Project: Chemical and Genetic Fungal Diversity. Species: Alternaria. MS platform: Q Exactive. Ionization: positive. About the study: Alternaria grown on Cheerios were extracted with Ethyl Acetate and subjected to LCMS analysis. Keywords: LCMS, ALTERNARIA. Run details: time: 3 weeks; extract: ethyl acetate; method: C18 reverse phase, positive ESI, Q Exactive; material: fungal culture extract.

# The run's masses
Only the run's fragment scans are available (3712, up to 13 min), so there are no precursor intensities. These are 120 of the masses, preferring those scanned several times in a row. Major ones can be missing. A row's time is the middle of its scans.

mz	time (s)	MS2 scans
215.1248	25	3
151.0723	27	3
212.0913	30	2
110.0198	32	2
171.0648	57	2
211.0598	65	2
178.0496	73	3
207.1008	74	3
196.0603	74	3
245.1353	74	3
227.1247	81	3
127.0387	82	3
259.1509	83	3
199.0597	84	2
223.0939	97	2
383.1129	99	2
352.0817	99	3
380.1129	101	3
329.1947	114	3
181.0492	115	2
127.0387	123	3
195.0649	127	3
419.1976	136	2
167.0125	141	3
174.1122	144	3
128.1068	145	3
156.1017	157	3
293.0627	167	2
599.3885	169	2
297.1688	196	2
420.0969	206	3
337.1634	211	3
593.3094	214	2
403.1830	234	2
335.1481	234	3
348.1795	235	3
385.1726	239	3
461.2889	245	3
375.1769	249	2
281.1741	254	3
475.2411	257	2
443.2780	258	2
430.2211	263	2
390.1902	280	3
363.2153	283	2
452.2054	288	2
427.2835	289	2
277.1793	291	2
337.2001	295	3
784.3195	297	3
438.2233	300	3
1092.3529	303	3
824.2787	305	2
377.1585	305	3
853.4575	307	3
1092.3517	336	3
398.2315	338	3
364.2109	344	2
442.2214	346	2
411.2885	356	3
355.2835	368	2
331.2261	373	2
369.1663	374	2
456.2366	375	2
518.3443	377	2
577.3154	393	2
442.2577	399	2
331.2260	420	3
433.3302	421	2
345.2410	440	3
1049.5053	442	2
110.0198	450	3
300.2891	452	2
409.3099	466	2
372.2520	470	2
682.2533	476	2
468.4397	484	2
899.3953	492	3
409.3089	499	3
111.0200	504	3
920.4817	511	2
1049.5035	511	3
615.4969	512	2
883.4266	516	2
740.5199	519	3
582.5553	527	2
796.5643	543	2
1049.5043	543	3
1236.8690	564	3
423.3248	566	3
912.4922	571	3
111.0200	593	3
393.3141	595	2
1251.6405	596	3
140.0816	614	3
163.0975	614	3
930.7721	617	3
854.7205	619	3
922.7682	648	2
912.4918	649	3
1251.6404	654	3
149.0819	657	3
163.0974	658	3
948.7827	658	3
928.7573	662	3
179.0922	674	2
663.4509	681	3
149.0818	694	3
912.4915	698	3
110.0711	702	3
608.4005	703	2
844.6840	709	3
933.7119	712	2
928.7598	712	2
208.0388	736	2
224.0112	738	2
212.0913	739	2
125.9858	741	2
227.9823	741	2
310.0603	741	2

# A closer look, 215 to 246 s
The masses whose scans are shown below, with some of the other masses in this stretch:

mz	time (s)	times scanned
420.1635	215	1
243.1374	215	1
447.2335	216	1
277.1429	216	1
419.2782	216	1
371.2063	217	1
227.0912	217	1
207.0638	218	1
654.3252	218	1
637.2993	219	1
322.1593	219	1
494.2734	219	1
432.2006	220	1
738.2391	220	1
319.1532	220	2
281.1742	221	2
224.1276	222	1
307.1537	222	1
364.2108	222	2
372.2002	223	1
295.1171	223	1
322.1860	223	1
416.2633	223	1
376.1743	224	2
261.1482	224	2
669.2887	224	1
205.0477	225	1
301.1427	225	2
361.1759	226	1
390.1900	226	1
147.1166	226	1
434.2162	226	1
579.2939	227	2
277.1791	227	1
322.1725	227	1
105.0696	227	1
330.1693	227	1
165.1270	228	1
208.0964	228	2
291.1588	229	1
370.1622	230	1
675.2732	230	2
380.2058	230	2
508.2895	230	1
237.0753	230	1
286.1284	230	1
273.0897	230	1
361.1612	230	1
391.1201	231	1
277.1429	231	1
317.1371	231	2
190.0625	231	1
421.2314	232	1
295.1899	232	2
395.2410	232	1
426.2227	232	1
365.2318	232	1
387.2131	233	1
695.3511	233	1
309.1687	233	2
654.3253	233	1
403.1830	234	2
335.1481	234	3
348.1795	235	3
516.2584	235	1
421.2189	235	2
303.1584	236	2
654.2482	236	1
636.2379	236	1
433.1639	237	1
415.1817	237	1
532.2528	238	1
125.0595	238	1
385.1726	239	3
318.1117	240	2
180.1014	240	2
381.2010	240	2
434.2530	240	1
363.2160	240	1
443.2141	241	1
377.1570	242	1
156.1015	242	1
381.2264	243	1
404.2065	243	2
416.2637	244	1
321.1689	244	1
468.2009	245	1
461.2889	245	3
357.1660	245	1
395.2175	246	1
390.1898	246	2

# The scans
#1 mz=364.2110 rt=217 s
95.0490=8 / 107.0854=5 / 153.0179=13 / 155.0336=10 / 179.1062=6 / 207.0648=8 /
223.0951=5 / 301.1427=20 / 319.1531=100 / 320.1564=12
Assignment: Ion formula C20H30NO5+; adduct and structure open.
Peaks: 95.0490 C6H7O+; 107.0854 C8H11+; 153.0179 C7H5O4+; 155.0336 C7H7O4+; 179.1062 C11H15O2+ (C9H15NO3 lost); 207.0648 C11H11O4+ (C9H19NO lost); 223.0951 C12H15O4+ (C8H15NO lost); 301.1427 C18H21O4+; 319.1531 C18H23O5+ (C2H7N lost)

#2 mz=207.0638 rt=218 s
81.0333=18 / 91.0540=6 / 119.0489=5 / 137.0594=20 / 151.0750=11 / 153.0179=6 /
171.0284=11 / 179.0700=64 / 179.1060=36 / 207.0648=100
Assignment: Ion formula C11H11O4+; adduct and structure open.
Peaks: 81.0333 C5H5O+ (C6H6O3 lost); 91.0540 C7H7+ (C4H4O4 lost); 119.0489 C8H7O+ (C3H4O3 lost); 137.0594 C8H9O2+ (C3H2O2 lost); 151.0750 C9H11O2+ (C2O2 lost); 153.0179 C7H5O4+ (C4H6 lost); 179.0700 C10H11O3+ (CO lost); 207.0648 precursor

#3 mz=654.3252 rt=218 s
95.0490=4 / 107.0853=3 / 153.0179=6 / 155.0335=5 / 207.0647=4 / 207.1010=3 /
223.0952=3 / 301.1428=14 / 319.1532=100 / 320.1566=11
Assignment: Likely formula C18H22O5 ([2M+NH4]+, ion C36H48NO10+). Another ion of the same compound would help confirm this.
Peaks: 95.0490 C6H7O+; 153.0179 C7H5O4+; 155.0335 C7H7O4+; 301.1428 C18H21O4+; 319.1532 C18H23O5+

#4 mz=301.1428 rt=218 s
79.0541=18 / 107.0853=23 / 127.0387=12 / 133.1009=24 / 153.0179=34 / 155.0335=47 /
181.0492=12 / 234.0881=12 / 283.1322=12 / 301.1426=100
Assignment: Ion formula C18H21O4+; adduct and structure open.
Peaks: 79.0541 C6H7+; 107.0853 C8H11+ (C10H10O4 lost); 127.0387 C6H7O3+ (C12H14O lost); 133.1009 C10H13+ (C8H8O4 lost); 153.0179 C7H5O4+ (C11H16 lost); 155.0335 C7H7O4+ (C11H14 lost); 181.0492 C9H9O4+ (C9H12 lost); 234.0881 C13H14O4+•; 283.1322 C18H19O3+ (H2O lost); 301.1426 precursor

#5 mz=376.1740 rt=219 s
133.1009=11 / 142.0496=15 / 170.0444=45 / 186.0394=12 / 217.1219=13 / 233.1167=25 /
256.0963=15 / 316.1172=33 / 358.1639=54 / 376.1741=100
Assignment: Likely formula C20H25NO6 ([M+H]+, ion C20H26NO6+).
Peaks: 133.1009 C10H13+; 142.0496 C6H8NO3+; 170.0444 C7H8NO4+; 186.0394 C7H8NO5+ (C13H18O lost); 217.1219 C14H17O2+ (C6H9NO4 lost); 233.1167 C14H17O3+ (C6H9NO3 lost); 256.0963 C15H14NO3+ (C5H12O3 lost); 316.1172 C17H18NO5+ (C3H8O lost); 358.1639 C20H24NO5+ (H2O lost); 376.1741 precursor

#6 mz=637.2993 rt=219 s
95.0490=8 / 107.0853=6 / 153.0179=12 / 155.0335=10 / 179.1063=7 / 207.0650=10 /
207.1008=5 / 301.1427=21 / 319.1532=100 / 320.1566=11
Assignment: Elutes with scan 3, and together they fit one molecule, C18H22O5, as [2M+NH4]+ there and [2M+H]+ here. The ion is then C36H45O10+.
Peaks: 95.0490 C6H7O+; 107.0853 C8H11+; 153.0179 C7H5O4+; 155.0335 C7H7O4+; 179.1063 C11H15O2+; 207.0650 C11H11O4+; 207.1008 C12H15O3+; 301.1427 C18H21O4+; 319.1532 C18H23O5+

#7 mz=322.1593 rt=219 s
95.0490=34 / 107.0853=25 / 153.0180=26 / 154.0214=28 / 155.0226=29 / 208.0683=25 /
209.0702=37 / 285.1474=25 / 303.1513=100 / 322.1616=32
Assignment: Low-mass fragments fit 107.0853 C8H11+, 95.0490 C6H7O+. Formula: undetermined. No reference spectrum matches.

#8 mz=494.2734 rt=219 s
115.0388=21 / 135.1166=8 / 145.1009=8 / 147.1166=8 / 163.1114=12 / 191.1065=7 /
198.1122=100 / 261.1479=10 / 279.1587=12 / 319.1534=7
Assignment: Ion formula probably C26H40NO8+.
Peaks: 115.0388 C5H7O3+; 135.1166 C10H15+; 145.1009 C11H13+; 147.1166 C11H15+; 163.1114 C11H15O+; 191.1065 C12H15O2+; 198.1122 C10H16NO3+; 261.1479 C16H21O3+; 279.1587 C16H23O4+; 319.1534 C18H23O5+ (C8H17NO3 lost)

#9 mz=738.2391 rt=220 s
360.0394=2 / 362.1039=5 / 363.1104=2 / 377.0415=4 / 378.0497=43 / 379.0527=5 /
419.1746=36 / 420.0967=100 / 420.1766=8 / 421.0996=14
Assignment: Formula candidates: C37H40NO15+ 0.16. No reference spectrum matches.

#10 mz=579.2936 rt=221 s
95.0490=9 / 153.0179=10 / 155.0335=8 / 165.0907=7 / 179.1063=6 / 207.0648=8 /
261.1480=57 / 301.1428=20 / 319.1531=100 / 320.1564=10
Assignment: Formula candidates: C34H43O8+ 0.84. Under C34H43O8+: peaks explained: 319.1531 C18H23O5+, 301.1428 C18H21O4+, 261.1480 C16H21O3+, 207.0648 C11H11O4+, 179.1063 C11H15O2+, 165.0907 C10H13O2+, 155.0335 C7H7O4+, 153.0179 C7H5O4+, 95.0490 C6H7O+. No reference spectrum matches.

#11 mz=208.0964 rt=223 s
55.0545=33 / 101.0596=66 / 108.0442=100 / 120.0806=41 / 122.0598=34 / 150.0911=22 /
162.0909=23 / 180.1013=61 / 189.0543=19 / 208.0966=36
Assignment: Ion formula C11H14NO3+; adduct and structure open.
Structure candidates, most likely first: 5-[2-formyl-5-(hydroxymethyl)pyrrol-1-yl]pentanoic acid, O=Cc1ccc(CO)n1CCCCC(=O)O as [M+H-H2O]+ (in silico), p=0.06; CC(C)C1C(=O)OCc2ccc(C=O)n21 as [M+H]+, p=0.06; CC(CC(=O)O)Cn1c(C=O)ccc1CO as [M+H-H2O]+ (in silico), p=0.03; not listed, p=0.85
Peaks: 55.0545 C4H7+ (C7H7NO3 lost); 101.0596 C5H9O2+ (C6H5NO lost); 108.0442 C6H6NO+ (C5H8O2 lost); 120.0806 C8H10N+ (C3H4O3 lost); 122.0598 C7H8NO+ (C4H6O2 lost); 150.0911 C9H12NO+ (C2H2O2 lost); 162.0909 C10H12NO+ (CH2O2 lost); 180.1013 C10H14NO2+ (CO lost); 208.0966 precursor

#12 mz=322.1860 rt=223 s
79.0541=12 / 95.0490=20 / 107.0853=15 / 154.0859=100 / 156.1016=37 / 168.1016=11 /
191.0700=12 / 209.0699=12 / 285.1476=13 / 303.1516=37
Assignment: Ion formula probably C14H28NO7+. This spectrum alone may not be enough to confirm it.
Peaks: 79.0541 C6H7+; 95.0490 C6H7O+; 107.0853 C8H11+; 154.0859 C8H12NO2+; 156.1016 C8H14NO2+ (C6H14O5 lost); 168.1016 C9H14NO2+; 191.0700 C11H11O3+

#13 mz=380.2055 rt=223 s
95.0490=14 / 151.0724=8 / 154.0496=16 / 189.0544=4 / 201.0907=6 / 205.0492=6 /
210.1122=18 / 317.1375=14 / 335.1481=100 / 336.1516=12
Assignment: Likely formula C20H26O6 ([M+NH4]+, ion C20H30NO6+). This scan alone may not settle the call.
Peaks: 95.0490 C6H7O+; 154.0496 C7H8NO3+; 189.0544 C11H9O3+ (C9H21NO3 lost); 201.0907 C13H13O2+ (C7H17NO4 lost); 205.0492 C11H9O4+ (C9H21NO2 lost); 210.1122 C11H16NO3+ (C9H14O3 lost); 317.1375 C18H21O5+; 335.1481 C18H23O6+ (C2H7N lost)

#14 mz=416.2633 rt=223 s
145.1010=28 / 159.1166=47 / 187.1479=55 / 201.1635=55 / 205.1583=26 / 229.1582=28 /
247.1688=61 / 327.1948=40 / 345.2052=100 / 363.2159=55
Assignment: Likely formula C21H34O7 ([M+NH4]+, ion C21H38NO7+).
Peaks: 145.1010 C11H13+; 159.1166 C12H15+; 187.1479 C14H19+; 201.1635 C15H21+; 205.1583 C14H21O+; 327.1948 C21H27O3+; 345.2052 C21H29O4+; 363.2159 C21H31O5+ (2 H2O + NH3 lost)

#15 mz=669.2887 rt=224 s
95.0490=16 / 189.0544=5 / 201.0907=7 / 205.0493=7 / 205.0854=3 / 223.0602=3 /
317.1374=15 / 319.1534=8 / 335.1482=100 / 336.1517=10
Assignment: Ion formula probably C36H45O12+.
Peaks: 95.0490 C6H7O+; 189.0544 C11H9O3+; 201.0907 C13H13O2+; 205.0493 C11H9O4+; 317.1374 C18H21O5+; 319.1534 C18H23O5+; 335.1482 C18H23O6+

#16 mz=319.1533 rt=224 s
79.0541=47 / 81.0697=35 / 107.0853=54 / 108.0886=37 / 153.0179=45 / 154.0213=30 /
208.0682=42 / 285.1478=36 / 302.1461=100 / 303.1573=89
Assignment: Likely formula C18H22O5 ([M+H]+, ion C18H23O5+).

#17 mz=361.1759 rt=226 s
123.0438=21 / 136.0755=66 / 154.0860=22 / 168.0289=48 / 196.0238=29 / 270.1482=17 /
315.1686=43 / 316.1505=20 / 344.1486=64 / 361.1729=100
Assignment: Precursor loses NH3 to 344.1486. Formula candidates: C19H25N2O5+ 0.80. The first would be C19H24N2O5 as [M+H]+. Under C19H25N2O5+: assigned ions: 344.1486 C19H22NO5+, 315.1686 C18H23N2O3+, 270.1482 C17H20NO2+, 196.0238 C8H6NO5+, 168.0289 C7H6NO4+, 154.0860 C8H12NO2+, 136.0755 C8H10NO+, 123.0438 C7H7O2+. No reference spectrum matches.

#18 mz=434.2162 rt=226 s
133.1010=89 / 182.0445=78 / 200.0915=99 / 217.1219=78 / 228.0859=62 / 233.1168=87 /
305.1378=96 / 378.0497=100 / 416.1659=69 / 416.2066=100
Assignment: Likely formula C23H31NO7 ([M+H]+, ion C23H32NO7+).
Peaks: 133.1010 C10H13+; 182.0445 C8H8NO4+; 200.0915 C9H14NO4+; 217.1219 C14H17O2+; 228.0859 C10H14NO5+; 233.1168 C14H17O3+; 305.1378 C17H21O5+ (C6H11NO2 lost); 416.2066 C23H30NO6+ (H2O lost)

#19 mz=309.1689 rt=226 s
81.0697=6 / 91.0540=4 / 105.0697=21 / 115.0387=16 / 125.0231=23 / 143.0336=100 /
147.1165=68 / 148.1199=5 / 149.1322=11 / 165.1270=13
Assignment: Ion formula C17H25O5+; adduct and structure open. This scan alone may not settle the call.
Peaks: 81.0697 C6H9+; 105.0697 C8H9+; 115.0387 C5H7O3+ (C12H18O2 lost); 125.0231 C6H5O3+ (C11H20O2 lost); 143.0336 C6H7O4+ (C11H18O lost); 147.1165 C11H15+ (C6H10O5 lost); 149.1322 C11H17+ (C6H8O5 lost); 165.1270 C11H17O+ (C6H8O4 lost)

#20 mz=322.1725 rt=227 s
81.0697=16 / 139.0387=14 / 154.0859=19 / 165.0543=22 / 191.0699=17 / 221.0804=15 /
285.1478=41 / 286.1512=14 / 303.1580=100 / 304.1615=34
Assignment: Ion formula probably C18H25O5+. What was isolated is the M+1 isotope of that ion.

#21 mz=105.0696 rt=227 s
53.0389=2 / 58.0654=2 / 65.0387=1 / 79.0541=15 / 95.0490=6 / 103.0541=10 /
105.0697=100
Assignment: Ion formula C8H9+; adduct and structure open.

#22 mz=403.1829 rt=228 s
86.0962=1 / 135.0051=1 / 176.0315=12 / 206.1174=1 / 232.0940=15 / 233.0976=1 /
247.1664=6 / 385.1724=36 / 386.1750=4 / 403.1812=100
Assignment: Ion formula probably C19H28N2NaO6+. Another ion of the same compound would help confirm this.
Peaks: 176.0315 C7H7NNaO3+; 232.0940 C11H15NNaO3+ (C8H13NO3 lost); 247.1664 C14H24NaO2+ (C5H4N2O4 lost); 385.1724 C19H26N2NaO5+ (H2O lost); 403.1812 precursor

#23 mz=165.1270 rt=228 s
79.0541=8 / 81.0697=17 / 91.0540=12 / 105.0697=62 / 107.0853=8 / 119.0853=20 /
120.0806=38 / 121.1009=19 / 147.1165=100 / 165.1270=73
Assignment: Precursor loses H2O to 147.1165, C2H6O to 119.0853. Low-mass fragments fit 147.1165 C11H15+, 121.1009 C9H13+, 120.0806 C8H10N+, 119.0853 C9H11+, 107.0853 C8H11+, 105.0697 C8H9+, 91.0540 C7H7+, 81.0697 C6H9+, 79.0541 C6H7+. Often a marker: 120.0806 (phenylalanine immonium); isomers are possible. Formula: undetermined. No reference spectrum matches.

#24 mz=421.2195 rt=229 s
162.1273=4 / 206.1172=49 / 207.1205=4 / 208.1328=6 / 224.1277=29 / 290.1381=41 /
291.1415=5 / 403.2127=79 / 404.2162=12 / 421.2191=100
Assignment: Ion formula C21H34NaO7+; adduct and structure open. This scan alone may not settle the call.

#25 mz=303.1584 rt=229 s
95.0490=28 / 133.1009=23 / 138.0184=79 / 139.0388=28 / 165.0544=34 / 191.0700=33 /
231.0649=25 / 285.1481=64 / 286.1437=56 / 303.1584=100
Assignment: Ion formula C18H23O4+; adduct and structure open.
Peaks: 95.0490 C6H7O+; 133.1009 C10H13+ (C8H10O4 lost); 139.0388 C7H7O3+ (C11H16O lost); 165.0544 C9H9O3+ (C9H14O lost); 191.0700 C11H11O3+ (C7H12O lost); 231.0649 C13H11O4+ (C5H12 lost); 285.1481 C18H21O3+ (H2O lost); 303.1584 precursor

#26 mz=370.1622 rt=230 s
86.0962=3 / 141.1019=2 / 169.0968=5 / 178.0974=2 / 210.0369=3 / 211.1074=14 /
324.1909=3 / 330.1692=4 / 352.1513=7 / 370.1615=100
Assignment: Ion formula probably C19H25NNaO5+.
Peaks: 86.0962 C5H12N+; 210.0369 C7H9NNaO5+ (C12H16 lost); 330.1692 C19H24NO4+ (HNaO lost); 352.1513 C19H23NNaO4+ (H2O lost); 370.1615 precursor

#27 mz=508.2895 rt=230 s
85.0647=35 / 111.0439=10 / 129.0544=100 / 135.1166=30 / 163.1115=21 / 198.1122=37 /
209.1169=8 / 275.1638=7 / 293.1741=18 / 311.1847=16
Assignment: Ion formula probably C27H42NO8+.
Peaks: 85.0647 C5H9O+; 111.0439 C6H7O2+; 129.0544 C6H9O3+; 135.1166 C10H15+; 163.1115 C11H15O+; 198.1122 C10H16NO3+; 209.1169 C12H17O3+; 275.1638 C17H23O3+; 293.1741 C17H25O4+; 311.1847 C17H27O5+ (C10H15NO3 lost)

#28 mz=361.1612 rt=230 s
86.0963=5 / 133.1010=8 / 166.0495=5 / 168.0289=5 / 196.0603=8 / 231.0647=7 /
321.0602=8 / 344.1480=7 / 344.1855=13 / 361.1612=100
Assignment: Low-mass fragments fit 133.1010 C10H13+, 86.0963 C5H12N+. Often a marker: 86.0963 (leucine or isoleucine immonium); isomers are possible. Formula: undetermined. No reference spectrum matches.

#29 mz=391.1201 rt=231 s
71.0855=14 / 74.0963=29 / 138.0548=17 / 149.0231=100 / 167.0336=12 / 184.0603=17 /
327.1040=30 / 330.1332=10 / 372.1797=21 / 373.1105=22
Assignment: Ion formula probably C20H23O6S+. Another ion of the same compound would help confirm this.
Peaks: 71.0855 C5H11+; 149.0231 C8H5O3+; 167.0336 C8H7O4+; 327.1040 C19H19O3S+ (CH2O2 + H2O lost); 373.1105 C20H21O5S+ (H2O lost)

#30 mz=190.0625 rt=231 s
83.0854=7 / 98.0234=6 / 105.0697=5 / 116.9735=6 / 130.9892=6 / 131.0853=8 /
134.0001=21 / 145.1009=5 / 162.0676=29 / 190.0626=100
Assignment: Likely formula C8H12ClNO2 ([M+H]+, ion C8H13ClNO2+). This scan alone may not settle the call.
Peaks: 83.0854 C6H11+ (C2H2ClNO2 lost); 98.0234 C4H4NO2+ (C4H9Cl lost); 105.0697 C8H9+; 116.9735 C4H2ClO2+ (C4H11N lost); 130.9892 C5H4ClO2+ (C3H9N lost); 134.0001 C4H5ClNO2+ (C4H8 lost); 162.0676 C7H13ClNO+ (CO lost); 190.0626 precursor

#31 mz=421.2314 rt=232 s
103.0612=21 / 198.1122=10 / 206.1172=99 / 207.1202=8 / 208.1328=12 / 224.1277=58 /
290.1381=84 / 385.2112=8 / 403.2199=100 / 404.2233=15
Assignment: Ion formula probably C22H33N2O6+. Another ion of the same compound would help confirm this.
Peaks: 198.1122 C10H16NO3+; 206.1172 C12H16NO2+; 208.1328 C12H18NO2+; 224.1277 C12H18NO3+ (C10H15NO3 lost); 290.1381 C16H20NO4+ (C6H13NO2 lost); 385.2112 C22H29N2O4+ (2 H2O lost)

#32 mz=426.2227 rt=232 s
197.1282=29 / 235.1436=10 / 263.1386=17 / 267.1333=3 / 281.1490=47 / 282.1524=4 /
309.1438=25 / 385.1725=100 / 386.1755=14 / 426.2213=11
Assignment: Ion formula probably C20H32N3O7+.
Peaks: 197.1282 C10H17N2O2+; 235.1436 C13H19N2O2+ (C7H13NO5 lost); 263.1386 C14H19N2O3+ (C6H13NO4 lost); 281.1490 C14H21N2O4+ (C6H11NO3 lost); 309.1438 C15H21N2O5+ (C5H11NO2 lost); 426.2213 precursor

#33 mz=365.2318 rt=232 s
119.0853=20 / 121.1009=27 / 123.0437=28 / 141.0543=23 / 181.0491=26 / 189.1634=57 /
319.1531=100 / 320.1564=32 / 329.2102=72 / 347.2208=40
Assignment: Likely formula C21H32O5 ([M+H]+, ion C21H33O5+).
Peaks: 119.0853 C9H11+; 121.1009 C9H13+; 123.0437 C7H7O2+; 141.0543 C7H9O3+; 181.0491 C9H9O4+ (C12H24O lost); 189.1634 C14H21+ (C7H12O5 lost); 329.2102 C21H29O3+ (2 H2O lost); 347.2208 C21H31O4+ (H2O lost)

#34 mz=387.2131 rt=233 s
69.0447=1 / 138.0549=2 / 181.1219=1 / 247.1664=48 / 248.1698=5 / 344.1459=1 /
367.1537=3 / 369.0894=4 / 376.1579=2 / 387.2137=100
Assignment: Comes out with scan 33, and the two masses fit one molecule, C21H32O5, as [M+H]+ there and [M+Na]+ here. So this ion is probably C21H32NaO5+.
Peaks: 247.1664 C14H24NaO2+ (C7H8O3 lost); 387.2137 precursor

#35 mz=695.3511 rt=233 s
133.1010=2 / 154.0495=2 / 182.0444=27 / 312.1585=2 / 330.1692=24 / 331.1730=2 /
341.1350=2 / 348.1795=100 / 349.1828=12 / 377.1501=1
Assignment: Ion formula probably C38H51N2O10+.
Peaks: 182.0444 C8H8NO4+; 330.1692 C19H24NO4+; 348.1795 C19H26NO5+

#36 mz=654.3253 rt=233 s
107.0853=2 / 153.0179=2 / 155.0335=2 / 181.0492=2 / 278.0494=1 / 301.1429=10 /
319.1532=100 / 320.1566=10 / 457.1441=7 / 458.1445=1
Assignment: Likely formula C18H22O5 ([2M+NH4]+, ion C36H48NO10+). Another ion of the same compound would help confirm this.
Peaks: 301.1429 C18H21O4+; 319.1532 C18H23O5+

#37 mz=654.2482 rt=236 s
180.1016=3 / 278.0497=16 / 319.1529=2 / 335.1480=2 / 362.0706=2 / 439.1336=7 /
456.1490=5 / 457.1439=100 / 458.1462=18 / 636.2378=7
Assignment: Formula candidates: C29H40N3O14+ 0.10. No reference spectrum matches.

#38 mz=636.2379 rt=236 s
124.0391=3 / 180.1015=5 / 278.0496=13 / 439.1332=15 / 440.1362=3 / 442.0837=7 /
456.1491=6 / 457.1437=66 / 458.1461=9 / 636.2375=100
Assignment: Low-mass fragments fit 124.0391 C6H6NO2+. Formula candidates: C29H38N3O13+ 0.27. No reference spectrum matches.

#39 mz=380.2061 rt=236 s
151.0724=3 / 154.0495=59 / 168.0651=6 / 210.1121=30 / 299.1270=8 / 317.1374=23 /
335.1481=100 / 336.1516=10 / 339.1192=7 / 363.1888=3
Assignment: Ion formula probably C20H30NO6+. This scan alone may not settle the call.
Peaks: 154.0495 C7H8NO3+; 168.0651 C8H10NO3+; 210.1121 C11H16NO3+ (C9H14O3 lost); 299.1270 C18H19O4+; 317.1374 C18H21O5+; 335.1481 C18H23O6+ (C2H7N lost)

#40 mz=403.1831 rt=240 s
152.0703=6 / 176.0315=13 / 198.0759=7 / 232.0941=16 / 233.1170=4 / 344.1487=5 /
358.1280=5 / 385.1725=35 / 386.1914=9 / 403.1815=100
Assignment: Ion formula probably C19H28N2NaO6+.
Peaks: 152.0703 C8H10NO2+; 176.0315 C7H7NNaO3+; 198.0759 C9H12NO4+; 232.0941 C11H15NNaO3+ (C8H13NO3 lost); 233.1170 C14H17O3+ (C5H11N2NaO3 lost); 344.1487 C19H22NO5+; 385.1725 C19H26N2NaO5+ (H2O lost); 403.1815 precursor

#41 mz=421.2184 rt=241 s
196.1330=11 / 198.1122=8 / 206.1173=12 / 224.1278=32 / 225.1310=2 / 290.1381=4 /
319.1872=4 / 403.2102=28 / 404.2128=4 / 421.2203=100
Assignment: Ion formula probably C21H34NaO7+. This scan alone may not settle the call.

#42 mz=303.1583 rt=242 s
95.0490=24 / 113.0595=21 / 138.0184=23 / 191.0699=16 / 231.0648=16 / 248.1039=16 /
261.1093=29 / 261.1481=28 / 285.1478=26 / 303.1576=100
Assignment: Ion formula C18H23O4+; adduct and structure open.
Peaks: 95.0490 C6H7O+; 113.0595 C6H9O2+ (C12H14O2 lost); 191.0699 C11H11O3+ (C7H12O lost); 231.0648 C13H11O4+ (C5H12 lost); 248.1039 C14H16O4+•; 261.1481 C16H21O3+ (C2H2O lost); 285.1478 C18H21O3+ (H2O lost); 303.1576 precursor

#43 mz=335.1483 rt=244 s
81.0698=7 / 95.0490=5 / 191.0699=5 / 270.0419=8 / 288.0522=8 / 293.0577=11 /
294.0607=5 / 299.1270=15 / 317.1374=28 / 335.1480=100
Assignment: Likely formula C18H22O6 ([M+H]+, ion C18H23O6+).
Peaks: 81.0698 C6H9+; 95.0490 C6H7O+; 191.0699 C11H11O3+ (C7H12O3 lost); 299.1270 C18H19O4+ (2 H2O lost); 317.1374 C18H21O5+ (H2O lost); 335.1480 precursor

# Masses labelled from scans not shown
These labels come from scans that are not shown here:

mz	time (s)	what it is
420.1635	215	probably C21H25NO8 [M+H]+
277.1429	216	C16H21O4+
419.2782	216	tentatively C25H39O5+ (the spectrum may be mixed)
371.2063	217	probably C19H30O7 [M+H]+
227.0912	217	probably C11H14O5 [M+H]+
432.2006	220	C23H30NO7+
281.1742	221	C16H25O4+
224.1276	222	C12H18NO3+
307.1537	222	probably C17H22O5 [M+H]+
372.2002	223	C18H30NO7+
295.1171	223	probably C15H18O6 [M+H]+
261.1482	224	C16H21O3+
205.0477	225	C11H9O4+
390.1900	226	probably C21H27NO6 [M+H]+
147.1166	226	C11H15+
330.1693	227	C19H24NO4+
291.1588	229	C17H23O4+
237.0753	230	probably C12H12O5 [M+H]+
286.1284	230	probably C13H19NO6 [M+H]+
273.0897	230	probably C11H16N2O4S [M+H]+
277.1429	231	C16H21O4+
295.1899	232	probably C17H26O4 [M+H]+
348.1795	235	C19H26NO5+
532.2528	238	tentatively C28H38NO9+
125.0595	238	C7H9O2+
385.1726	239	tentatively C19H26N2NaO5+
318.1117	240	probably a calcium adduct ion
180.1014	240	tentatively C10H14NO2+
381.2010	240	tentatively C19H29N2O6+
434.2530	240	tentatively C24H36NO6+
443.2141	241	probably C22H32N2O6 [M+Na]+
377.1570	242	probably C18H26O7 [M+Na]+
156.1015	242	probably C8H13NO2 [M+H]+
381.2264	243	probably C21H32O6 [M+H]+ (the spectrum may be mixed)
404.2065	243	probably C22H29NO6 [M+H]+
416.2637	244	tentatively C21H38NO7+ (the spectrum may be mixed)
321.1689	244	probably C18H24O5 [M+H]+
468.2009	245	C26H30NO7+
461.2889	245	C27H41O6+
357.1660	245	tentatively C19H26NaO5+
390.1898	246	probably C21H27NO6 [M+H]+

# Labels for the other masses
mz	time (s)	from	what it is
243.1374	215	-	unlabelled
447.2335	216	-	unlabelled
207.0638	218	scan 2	C11H11O4+
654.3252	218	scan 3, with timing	probably [2M+NH4]+ of the molecule that gives 637.2993 (C18H22O5)
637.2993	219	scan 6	probably C18H22O5 [2M+H]+
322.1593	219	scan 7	unlabelled
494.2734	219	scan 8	tentatively C26H40NO8+
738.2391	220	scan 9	unlabelled
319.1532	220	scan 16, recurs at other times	probably C18H22O5 [M+H]+ (perhaps background, or a peak's tail)
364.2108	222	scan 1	C20H30NO5+
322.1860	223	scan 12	tentatively C14H28NO7+
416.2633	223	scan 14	probably C21H34O7 [M+NH4]+
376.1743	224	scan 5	probably C20H25NO6 [M+H]+
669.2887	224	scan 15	tentatively C36H45O12+
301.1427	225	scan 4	C18H21O4+
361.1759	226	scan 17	unlabelled
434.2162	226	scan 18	probably C23H31NO7 [M+H]+
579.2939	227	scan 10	unlabelled
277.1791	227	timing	probably [M+H-H2O]+ of the molecule that gives 295.1899 (C17H26O4)
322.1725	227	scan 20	perhaps an isotope peak of C18H25O5+
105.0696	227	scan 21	probably C8H9+
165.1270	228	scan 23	unlabelled
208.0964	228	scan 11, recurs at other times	C11H14NO3+ (perhaps background, or a peak's tail)
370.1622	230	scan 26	tentatively C19H25NNaO5+
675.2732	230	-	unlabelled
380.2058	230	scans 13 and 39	probably C20H26O6 [M+NH4]+
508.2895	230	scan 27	tentatively C27H42NO8+
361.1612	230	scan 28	unlabelled
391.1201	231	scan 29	tentatively C20H23O6S+
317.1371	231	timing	probably [M+H-H2O]+ of the molecule that gives 335.1481 (C18H22O6)
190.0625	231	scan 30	probably C8H12ClNO2 [M+H]+
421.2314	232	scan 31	tentatively C22H33N2O6+
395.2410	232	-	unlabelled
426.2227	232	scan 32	tentatively C20H32N3O7+
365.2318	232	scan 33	probably C21H32O5 [M+H]+
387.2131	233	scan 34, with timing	probably [M+Na]+ of the molecule that gives 365.2318 (C21H32O5)
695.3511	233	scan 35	tentatively C38H51N2O10+
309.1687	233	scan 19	probably C17H25O5+
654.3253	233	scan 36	probably C18H22O5 [2M+NH4]+
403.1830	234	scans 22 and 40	tentatively C19H28N2NaO6+
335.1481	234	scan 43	probably C18H22O6 [M+H]+
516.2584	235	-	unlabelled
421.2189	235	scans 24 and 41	probably C21H34NaO7+
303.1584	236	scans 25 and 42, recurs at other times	C18H23O4+ (perhaps background, or a peak's tail)
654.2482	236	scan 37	unlabelled
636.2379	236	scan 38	unlabelled
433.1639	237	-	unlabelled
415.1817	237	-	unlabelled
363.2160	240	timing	probably [M+H-H2O]+ of the molecule that gives 381.2264 (C21H32O6)
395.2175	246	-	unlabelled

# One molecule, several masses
- At 219 s, 2 masses probably come from one molecule, C18H22O5: 637.2993 [2M+H]+ and 654.3252 [2M+NH4]+.
- At 232 s, 2 masses probably come from one molecule, C17H26O4: 295.1899 [M+H]+ and 277.1791 [M+H-H2O]+.
- At 232 s, 2 masses probably come from one molecule, C21H32O5: 365.2318 [M+H]+ and 387.2131 [M+Na]+.
- At 234 s, 2 masses probably come from one molecule, C18H22O6: 335.1481 [M+H]+ and 317.1371 [M+H-H2O]+.
- At 243 s, 2 masses probably come from one molecule, C21H32O6: 381.2264 [M+H]+ and 363.2160 [M+H-H2O]+.